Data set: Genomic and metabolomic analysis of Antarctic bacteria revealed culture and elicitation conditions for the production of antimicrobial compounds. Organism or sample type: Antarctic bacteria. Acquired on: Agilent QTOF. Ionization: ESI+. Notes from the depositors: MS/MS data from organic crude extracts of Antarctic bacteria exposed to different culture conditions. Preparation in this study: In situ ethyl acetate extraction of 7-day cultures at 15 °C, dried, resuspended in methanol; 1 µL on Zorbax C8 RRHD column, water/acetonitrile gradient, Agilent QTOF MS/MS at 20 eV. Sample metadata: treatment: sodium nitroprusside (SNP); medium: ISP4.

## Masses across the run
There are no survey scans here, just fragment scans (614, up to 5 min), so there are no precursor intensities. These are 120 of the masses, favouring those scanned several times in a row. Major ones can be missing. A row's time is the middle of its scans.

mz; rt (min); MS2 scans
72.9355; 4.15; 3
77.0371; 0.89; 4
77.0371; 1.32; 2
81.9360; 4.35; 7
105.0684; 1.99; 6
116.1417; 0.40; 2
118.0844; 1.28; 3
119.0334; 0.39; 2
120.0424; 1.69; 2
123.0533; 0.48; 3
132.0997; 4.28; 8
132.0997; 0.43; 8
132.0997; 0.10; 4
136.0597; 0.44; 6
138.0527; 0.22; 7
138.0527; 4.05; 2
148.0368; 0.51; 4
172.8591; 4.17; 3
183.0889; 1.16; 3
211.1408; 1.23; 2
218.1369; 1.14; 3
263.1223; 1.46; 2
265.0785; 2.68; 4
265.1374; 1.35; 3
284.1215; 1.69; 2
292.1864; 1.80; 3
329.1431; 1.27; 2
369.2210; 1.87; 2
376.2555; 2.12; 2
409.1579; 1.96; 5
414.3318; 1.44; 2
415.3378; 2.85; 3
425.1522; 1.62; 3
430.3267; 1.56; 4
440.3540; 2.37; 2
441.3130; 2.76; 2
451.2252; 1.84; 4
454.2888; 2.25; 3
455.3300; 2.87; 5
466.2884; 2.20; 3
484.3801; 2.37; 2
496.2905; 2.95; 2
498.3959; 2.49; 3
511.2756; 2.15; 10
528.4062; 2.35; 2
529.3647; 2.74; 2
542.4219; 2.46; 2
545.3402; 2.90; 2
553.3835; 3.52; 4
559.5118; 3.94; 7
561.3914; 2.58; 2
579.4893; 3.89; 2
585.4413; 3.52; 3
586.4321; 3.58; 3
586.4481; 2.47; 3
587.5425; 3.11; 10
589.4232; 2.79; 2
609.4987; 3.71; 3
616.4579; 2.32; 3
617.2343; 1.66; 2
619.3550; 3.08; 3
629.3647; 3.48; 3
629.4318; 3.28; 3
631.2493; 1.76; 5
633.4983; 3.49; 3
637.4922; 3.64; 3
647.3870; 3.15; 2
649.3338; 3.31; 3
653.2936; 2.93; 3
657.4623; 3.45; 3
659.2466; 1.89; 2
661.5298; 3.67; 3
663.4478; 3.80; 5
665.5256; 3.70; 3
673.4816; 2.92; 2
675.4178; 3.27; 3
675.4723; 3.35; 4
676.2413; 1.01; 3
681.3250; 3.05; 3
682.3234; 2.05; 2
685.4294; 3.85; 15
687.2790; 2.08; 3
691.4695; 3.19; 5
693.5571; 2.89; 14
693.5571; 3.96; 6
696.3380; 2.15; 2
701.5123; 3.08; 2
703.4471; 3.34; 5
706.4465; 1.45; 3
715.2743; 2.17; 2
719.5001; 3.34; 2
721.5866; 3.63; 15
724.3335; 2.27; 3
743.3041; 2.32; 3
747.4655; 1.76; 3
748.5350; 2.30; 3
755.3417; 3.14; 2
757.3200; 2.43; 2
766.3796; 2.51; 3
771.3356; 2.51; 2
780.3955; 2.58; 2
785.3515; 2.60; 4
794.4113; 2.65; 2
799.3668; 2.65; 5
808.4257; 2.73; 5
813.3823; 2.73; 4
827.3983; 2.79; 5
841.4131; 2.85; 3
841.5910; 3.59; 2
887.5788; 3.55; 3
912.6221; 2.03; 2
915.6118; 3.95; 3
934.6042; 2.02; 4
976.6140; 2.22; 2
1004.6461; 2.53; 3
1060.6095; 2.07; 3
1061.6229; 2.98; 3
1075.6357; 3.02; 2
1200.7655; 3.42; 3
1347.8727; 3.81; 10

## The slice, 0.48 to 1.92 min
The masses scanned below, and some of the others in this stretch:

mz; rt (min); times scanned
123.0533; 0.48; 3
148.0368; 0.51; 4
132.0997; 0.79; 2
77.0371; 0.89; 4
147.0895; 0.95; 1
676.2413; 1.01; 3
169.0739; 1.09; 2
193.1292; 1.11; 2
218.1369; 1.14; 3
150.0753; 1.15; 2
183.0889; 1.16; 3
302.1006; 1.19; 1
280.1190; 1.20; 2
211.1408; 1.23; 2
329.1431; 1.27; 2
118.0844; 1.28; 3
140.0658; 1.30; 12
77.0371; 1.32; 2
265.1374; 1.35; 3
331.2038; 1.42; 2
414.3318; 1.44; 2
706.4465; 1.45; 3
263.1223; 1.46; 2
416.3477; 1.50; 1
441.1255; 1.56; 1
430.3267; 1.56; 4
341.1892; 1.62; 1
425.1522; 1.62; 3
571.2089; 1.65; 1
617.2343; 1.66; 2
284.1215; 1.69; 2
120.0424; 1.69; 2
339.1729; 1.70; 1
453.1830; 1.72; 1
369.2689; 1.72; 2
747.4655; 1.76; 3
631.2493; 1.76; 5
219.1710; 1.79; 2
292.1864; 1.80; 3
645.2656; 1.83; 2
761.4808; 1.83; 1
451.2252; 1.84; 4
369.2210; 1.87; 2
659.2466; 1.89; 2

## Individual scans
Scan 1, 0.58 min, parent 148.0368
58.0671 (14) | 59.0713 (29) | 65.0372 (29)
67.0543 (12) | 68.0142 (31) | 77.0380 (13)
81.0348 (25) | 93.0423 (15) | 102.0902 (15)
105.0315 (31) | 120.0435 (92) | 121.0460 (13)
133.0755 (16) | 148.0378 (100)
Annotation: Tentative composition C6H7NNaO2+. This ion alone may not settle the call.

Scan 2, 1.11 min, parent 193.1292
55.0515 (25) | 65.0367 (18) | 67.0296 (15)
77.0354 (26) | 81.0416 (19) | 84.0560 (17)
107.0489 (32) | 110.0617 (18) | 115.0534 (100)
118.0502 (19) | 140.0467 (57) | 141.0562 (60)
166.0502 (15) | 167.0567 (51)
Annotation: Unassigned.

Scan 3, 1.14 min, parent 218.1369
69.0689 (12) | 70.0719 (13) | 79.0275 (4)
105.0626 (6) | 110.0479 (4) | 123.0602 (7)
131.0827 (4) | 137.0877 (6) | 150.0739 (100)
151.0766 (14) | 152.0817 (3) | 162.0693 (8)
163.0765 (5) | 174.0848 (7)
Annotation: Losses from the precursor: C5H8 to 150.0739. Small ions: 69.0689 C5H9+.

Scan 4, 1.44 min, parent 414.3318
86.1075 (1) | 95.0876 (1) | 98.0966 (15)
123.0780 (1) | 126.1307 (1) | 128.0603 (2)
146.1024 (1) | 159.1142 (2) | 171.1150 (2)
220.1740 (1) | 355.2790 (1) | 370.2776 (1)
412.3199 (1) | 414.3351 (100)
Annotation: Tentative composition C27H44NO2+. A better scan would help confirm this. Confidence 0.82.
Candidates for C27H43NO2 [M+H]+, with the chance of each:
- 14% Veralkamine, CC1CCC(C(C)C2(C)C3=CCC4C(CC=C5CC(O)CCC54C)C3CC2O)NC1
- 4% Petiline, CC1CCC(C(C)C2CCC3C4CC(=O)C5CC(O)CCC5(C)C4CCC23C)=NC1
- 82% not listed
Peaks:
- 98.0966 C6H12N+
- 171.1150 C13H15+
- 414.3351 precursor

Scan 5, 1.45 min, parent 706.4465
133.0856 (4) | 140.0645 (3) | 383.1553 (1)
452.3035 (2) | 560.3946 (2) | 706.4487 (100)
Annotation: Tentatively beta-Chaconine, CC1CCC2C(C)C3C(CC4C5CC=C6CC(OC7OC(CO)C(O)C(O)C7OC7OC(C)C(O)C(O)C7O)CCC6(C)C5CCC43C)N2C1 or a related isomer (C39H63NO10, [M+H]+). A better scan would help confirm this. Confidence 0.67.
Candidates for C39H63NO10 [M+H]+, with the chance of each:
- 33% beta-Chaconine, CC1CCC2C(C)C3C(CC4C5CC=C6CC(OC7OC(CO)C(O)C(O)C7OC7OC(C)C(O)C(O)C7O)CCC6(C)C5CCC43C)N2C1
- 5% beta2-Chaconine, CC1CCC2C(C)C3C(CC4C5CC=C6CC(OC7OC(CO)C(OC8OC(C)C(O)C(O)C8O)C(O)C7O)CCC6(C)C5CCC43C)N2C1
- 3% CC1CCC(C(C)C2(C)CCC3C2=CCC2C3CC=C3CC(OC4OC(CO)C(O)C(O)C4OC4OC(C)C(O)C(O)C4O)CCC32C)NC1
- 59% not listed
Peaks:
- 452.3035 C25H42NO6+
- 560.3946 C33H54NO6+
- 706.4487 precursor

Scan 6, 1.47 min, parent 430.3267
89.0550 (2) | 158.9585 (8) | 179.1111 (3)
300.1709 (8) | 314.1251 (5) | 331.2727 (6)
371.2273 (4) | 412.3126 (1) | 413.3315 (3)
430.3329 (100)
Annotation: Tentative composition C27H44NO3+. A better scan would help confirm this.

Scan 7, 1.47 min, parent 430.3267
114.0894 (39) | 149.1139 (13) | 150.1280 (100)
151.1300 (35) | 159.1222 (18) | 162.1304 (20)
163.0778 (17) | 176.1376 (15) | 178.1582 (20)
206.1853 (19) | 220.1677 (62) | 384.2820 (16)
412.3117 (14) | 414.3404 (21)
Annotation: Small ions: 159.1222 C6H15N4O+, 150.1280 C10H16N+.

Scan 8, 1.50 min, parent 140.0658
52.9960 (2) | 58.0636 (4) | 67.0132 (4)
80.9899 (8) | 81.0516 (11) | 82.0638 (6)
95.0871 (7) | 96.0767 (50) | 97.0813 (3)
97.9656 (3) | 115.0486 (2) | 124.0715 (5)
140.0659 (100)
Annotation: Losses from the precursor: CO2 to 96.0767. Small ions: 58.0636 C3H8N+.

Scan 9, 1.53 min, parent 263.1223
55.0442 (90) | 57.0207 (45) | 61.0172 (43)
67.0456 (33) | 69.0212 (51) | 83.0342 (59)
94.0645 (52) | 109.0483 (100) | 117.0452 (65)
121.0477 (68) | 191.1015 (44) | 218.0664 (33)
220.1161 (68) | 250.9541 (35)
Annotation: Losses from the precursor: HNCO to 220.1161, C2H7N to 218.0664.

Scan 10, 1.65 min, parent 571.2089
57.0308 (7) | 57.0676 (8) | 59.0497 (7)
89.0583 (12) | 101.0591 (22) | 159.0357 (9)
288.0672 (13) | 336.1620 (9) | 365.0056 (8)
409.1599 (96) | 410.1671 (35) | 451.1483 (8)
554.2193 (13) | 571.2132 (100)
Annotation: Losses from the precursor: C6H10O5 to 409.1599. Small ions: 89.0583 C4H9O2+, 59.0497 C3H7O+.

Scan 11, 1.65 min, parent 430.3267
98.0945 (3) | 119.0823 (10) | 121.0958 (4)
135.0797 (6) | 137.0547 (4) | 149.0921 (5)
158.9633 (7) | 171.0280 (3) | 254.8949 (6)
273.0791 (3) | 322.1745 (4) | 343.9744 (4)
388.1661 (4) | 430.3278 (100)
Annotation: Tentative composition C27H44NO3+. A better scan would help confirm this.

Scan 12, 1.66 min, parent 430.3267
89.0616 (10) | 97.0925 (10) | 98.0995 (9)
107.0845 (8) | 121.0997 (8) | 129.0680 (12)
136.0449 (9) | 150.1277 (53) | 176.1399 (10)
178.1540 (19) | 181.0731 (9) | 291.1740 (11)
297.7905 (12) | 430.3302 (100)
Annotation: Tentative composition C27H44NO3+. A better scan would help confirm this.

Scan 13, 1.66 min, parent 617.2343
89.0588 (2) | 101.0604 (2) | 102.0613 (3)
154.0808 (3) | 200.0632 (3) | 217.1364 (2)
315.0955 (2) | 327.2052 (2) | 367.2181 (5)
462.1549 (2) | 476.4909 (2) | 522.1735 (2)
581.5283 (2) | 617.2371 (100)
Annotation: Tentative composition C27H34N7O10+. The selected precursor is its M+1 isotope peak. Confidence 0.56.

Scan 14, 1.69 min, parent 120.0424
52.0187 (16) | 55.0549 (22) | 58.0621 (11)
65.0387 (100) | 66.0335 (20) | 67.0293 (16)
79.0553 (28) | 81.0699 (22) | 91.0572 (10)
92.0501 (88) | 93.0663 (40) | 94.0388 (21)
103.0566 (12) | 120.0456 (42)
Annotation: Small ions: 67.0293 C3H3N2+, 65.0387 C5H5+, 55.0549 C4H7+, 52.0187 C3H2N+.

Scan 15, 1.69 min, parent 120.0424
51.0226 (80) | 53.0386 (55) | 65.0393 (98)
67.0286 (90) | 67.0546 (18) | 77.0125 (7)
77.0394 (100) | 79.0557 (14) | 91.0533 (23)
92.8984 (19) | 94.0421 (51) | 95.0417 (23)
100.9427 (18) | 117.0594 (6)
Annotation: Small ions: 67.0546 C5H7+, 65.0393 C5H5+, 53.0386 C4H5+.

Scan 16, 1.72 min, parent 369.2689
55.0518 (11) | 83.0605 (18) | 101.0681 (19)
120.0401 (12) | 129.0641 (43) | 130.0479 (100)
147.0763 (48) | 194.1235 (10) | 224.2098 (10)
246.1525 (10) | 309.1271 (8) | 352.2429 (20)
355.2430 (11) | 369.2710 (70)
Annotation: Losses from the precursor: NH3 to 352.2429. Small ions: 83.0605 C4H7N2+.

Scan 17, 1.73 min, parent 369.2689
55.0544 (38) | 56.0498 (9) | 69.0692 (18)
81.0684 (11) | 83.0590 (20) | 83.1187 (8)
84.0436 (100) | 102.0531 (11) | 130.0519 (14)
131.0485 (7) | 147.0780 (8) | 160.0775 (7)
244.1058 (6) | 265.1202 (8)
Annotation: Small ions: 102.0531 C4H8NO2+, 69.0692 C5H9+, 56.0498 C3H6N+, 55.0544 C4H7+.

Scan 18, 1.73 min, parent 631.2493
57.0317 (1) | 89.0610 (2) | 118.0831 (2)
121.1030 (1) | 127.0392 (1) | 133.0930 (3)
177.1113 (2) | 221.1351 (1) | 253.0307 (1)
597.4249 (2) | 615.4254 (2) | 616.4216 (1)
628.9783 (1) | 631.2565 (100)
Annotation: Composition C27H44NaO15+; not identified further. A better scan would help confirm this.

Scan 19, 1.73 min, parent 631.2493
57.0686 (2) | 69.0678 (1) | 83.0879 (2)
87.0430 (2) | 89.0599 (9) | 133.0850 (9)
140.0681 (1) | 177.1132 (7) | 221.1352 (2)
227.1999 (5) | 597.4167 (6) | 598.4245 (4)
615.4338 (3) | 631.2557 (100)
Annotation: Ion C27H44NaO15+, likely [M+Na]+ of C27H44O15; structure open. A better scan would help confirm this. Confidence 0.87.
Candidates for C27H44O15 [M+Na]+, with the chance of each:
- 13% CC(O)CC(=O)OC(C)CC(=O)OC(C)CC(=O)OC(C)CC(=O)OC(C)CC(=O)OC(C)CC(=O)OCC(O)CO (in silico)
- 4% CC(O)CC(=O)OC(C)CC(=O)OC(C)CC(=O)OCC(O)COC(=O)CC(C)OC(=O)CC(C)OC(=O)CC(C)O
- 83% not listed
Peaks:
- 57.0686 C4H9+
- 87.0430 C4H7O2+
- 89.0599 C4H9O2+
- 133.0850 C6H13O3+
- 177.1132 C8H17O4+
- 227.1999 C14H27O2+
- 631.2557 precursor

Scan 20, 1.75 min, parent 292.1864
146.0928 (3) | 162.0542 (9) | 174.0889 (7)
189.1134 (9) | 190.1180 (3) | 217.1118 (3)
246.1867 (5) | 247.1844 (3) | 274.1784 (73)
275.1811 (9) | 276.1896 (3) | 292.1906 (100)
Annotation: Ion C17H26NO3+, likely [M+H]+ of C17H25NO3; structure open. A better scan would help confirm this. Confidence 0.74.
Peaks:
- 162.0542 C9H8NO2+
- 246.1867 C16H24NO+ (CH2O2 lost)
- 274.1784 C17H24NO2+ (H2O lost)
- 292.1906 precursor

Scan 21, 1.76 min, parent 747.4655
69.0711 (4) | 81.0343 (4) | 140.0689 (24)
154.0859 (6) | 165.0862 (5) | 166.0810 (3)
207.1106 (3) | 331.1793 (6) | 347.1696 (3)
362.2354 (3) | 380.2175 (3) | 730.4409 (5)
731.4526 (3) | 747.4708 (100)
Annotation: Losses from the precursor: NH3 to 730.4409. Small ions: 69.0711 C5H9+. Ranked ion formulas (unconfirmed): C43H63N4O7+ 0.14.

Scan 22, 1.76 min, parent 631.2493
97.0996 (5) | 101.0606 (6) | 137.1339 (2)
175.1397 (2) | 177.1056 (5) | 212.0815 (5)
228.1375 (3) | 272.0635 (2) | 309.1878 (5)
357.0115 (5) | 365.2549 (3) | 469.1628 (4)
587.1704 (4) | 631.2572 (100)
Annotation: Composition C27H44NaO15+; not identified further. A better scan would help confirm this.

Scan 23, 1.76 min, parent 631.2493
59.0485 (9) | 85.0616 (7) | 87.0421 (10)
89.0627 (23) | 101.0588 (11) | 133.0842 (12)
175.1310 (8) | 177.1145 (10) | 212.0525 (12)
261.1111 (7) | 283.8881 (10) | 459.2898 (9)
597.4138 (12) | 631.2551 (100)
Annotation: Tentative composition C27H44NaO15+. A better scan would help confirm this.

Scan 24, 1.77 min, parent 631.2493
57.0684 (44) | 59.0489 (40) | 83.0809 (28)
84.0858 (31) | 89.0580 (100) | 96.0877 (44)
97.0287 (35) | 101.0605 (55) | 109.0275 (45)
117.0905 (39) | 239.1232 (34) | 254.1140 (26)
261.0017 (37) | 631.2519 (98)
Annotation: Ion C27H44NaO15+, likely [M+Na]+ of C27H44O15; structure open. A better scan would help confirm this. Confidence 0.78.
Candidates for C27H44O15 [M+Na]+, with the chance of each:
- 12% CC(O)CC(=O)OC(C)CC(=O)OC(C)CC(=O)OC(C)CC(=O)OC(C)CC(=O)OC(C)CC(=O)OCC(O)CO (in silico)
- 3% CC(O)CC(=O)OC(C)CC(=O)OC(C)CC(=O)OCC(O)COC(=O)CC(C)OC(=O)CC(C)OC(=O)CC(C)O
- 85% not listed
Peaks:
- 57.0684 C4H9+
- 59.0489 C3H7O+
- 89.0580 C4H9O2+
- 97.0287 C5H5O2+
- 101.0605 C5H9O2+
- 109.0275 C6H5O2+
- 117.0905 C6H13O2+
- 239.1232 C11H20NaO4+
- 631.2519 precursor

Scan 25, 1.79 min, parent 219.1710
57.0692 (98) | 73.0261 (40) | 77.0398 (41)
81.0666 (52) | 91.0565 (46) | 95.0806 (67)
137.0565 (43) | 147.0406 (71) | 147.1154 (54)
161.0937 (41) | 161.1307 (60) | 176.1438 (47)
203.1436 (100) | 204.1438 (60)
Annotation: Small ions: 57.0692 C4H9+.

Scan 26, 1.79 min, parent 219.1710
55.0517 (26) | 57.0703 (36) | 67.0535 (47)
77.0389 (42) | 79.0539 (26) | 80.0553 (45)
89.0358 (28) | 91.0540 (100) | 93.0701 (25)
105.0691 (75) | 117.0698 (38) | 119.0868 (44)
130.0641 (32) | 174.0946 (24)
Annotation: Small ions: 57.0703 C4H9+.

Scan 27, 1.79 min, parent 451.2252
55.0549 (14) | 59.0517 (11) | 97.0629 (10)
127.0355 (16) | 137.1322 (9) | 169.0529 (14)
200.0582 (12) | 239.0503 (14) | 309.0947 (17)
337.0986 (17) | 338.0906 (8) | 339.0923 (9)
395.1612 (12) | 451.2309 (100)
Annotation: Tentative composition C22H36NaO8+. This ion alone may not settle the call.

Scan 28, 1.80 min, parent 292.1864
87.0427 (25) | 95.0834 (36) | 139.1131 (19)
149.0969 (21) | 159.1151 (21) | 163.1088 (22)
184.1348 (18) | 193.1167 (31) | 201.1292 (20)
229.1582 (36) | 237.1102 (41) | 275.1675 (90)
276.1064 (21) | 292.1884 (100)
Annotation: Tentative composition C17H26NO3+. A better scan would help confirm this.

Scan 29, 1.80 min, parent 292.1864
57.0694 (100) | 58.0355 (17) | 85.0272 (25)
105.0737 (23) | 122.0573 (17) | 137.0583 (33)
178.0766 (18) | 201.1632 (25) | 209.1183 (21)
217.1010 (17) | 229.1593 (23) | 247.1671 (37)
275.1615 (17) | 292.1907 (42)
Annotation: Tentative composition C15H27NNaO3+. Confidence 0.66.
Candidates for C15H27NO3 [M+Na]+, with the chance of each:
- 46% N-[(Ethoxycarbonyl)methyl)-p-menthane-3-carboxamide, CCOC(=O)CNC(=O)C1CC(C)CCC1C(C)C
- 54% not listed
Peaks:
- 57.0694 C4H9+
- 122.0573 C5H9NNaO+
- 201.1632 C15H21+
- 209.1183 C12H17O3+
- 247.1671 C14H24NaO2+ (CH3NO lost)
- 275.1615 C15H24NaO3+ (NH3 lost)
- 292.1907 precursor

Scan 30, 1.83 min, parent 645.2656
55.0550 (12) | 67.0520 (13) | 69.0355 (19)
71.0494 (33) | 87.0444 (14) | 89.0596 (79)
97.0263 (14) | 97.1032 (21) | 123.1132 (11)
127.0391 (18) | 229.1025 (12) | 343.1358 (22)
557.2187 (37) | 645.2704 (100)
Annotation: Small ions: 89.0596 C4H9O2+, 87.0444 C4H7O2+, 55.0550 C4H7+. Possible markers: 89.0596 (polyethylene glycol unit).

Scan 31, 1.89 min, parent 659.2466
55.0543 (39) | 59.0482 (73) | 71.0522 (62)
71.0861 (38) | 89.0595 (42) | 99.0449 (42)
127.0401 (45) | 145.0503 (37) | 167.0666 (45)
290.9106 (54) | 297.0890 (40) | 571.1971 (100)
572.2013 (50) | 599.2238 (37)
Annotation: Losses from the precursor: C2H4O2 to 599.2238. Small ions: 99.0449 C5H7O2+, 89.0595 C4H9O2+, 71.0861 C5H11+, 59.0482 C3H7O+, 55.0543 C4H7+. Possible markers: 89.0595 (polyethylene glycol unit).

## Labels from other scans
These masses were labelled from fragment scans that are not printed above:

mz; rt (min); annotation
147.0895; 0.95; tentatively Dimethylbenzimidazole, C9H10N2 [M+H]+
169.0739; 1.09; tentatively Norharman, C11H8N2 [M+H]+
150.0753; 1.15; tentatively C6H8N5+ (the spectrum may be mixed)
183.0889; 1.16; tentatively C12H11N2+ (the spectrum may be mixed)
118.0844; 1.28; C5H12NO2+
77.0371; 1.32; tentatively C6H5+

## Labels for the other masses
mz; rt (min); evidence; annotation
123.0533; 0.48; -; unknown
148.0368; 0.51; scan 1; tentatively C6H7NNaO2+
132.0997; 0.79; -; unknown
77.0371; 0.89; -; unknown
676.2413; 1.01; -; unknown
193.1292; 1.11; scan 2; unknown
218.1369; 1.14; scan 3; unknown
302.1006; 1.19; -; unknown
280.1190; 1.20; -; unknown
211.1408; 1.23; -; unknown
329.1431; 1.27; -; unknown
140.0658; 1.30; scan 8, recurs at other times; unknown (perhaps background, or a peak's tail)
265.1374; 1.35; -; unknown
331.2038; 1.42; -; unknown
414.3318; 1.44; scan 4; tentatively C27H44NO2+
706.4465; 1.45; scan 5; tentatively beta-Chaconine or an isomer, C39H63NO10 [M+H]+
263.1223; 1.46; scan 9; unknown
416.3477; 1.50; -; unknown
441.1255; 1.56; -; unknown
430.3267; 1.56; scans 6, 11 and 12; tentatively C27H44NO3+
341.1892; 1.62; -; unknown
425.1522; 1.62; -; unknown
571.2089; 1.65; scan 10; unknown
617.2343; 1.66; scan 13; perhaps an isotope peak of C27H34N7O10+
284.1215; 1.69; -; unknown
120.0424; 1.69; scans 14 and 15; unknown
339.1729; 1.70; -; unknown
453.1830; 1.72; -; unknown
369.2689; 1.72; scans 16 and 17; unknown
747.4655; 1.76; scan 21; unknown
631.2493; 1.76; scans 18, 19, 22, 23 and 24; probably C27H44O15 [M+Na]+
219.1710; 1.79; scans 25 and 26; unknown
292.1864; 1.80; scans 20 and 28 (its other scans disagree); probably C17H25NO3 [M+H]+
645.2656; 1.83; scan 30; unknown
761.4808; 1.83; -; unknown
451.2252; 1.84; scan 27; tentatively C22H36NaO8+
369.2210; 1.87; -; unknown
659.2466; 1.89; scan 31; unknown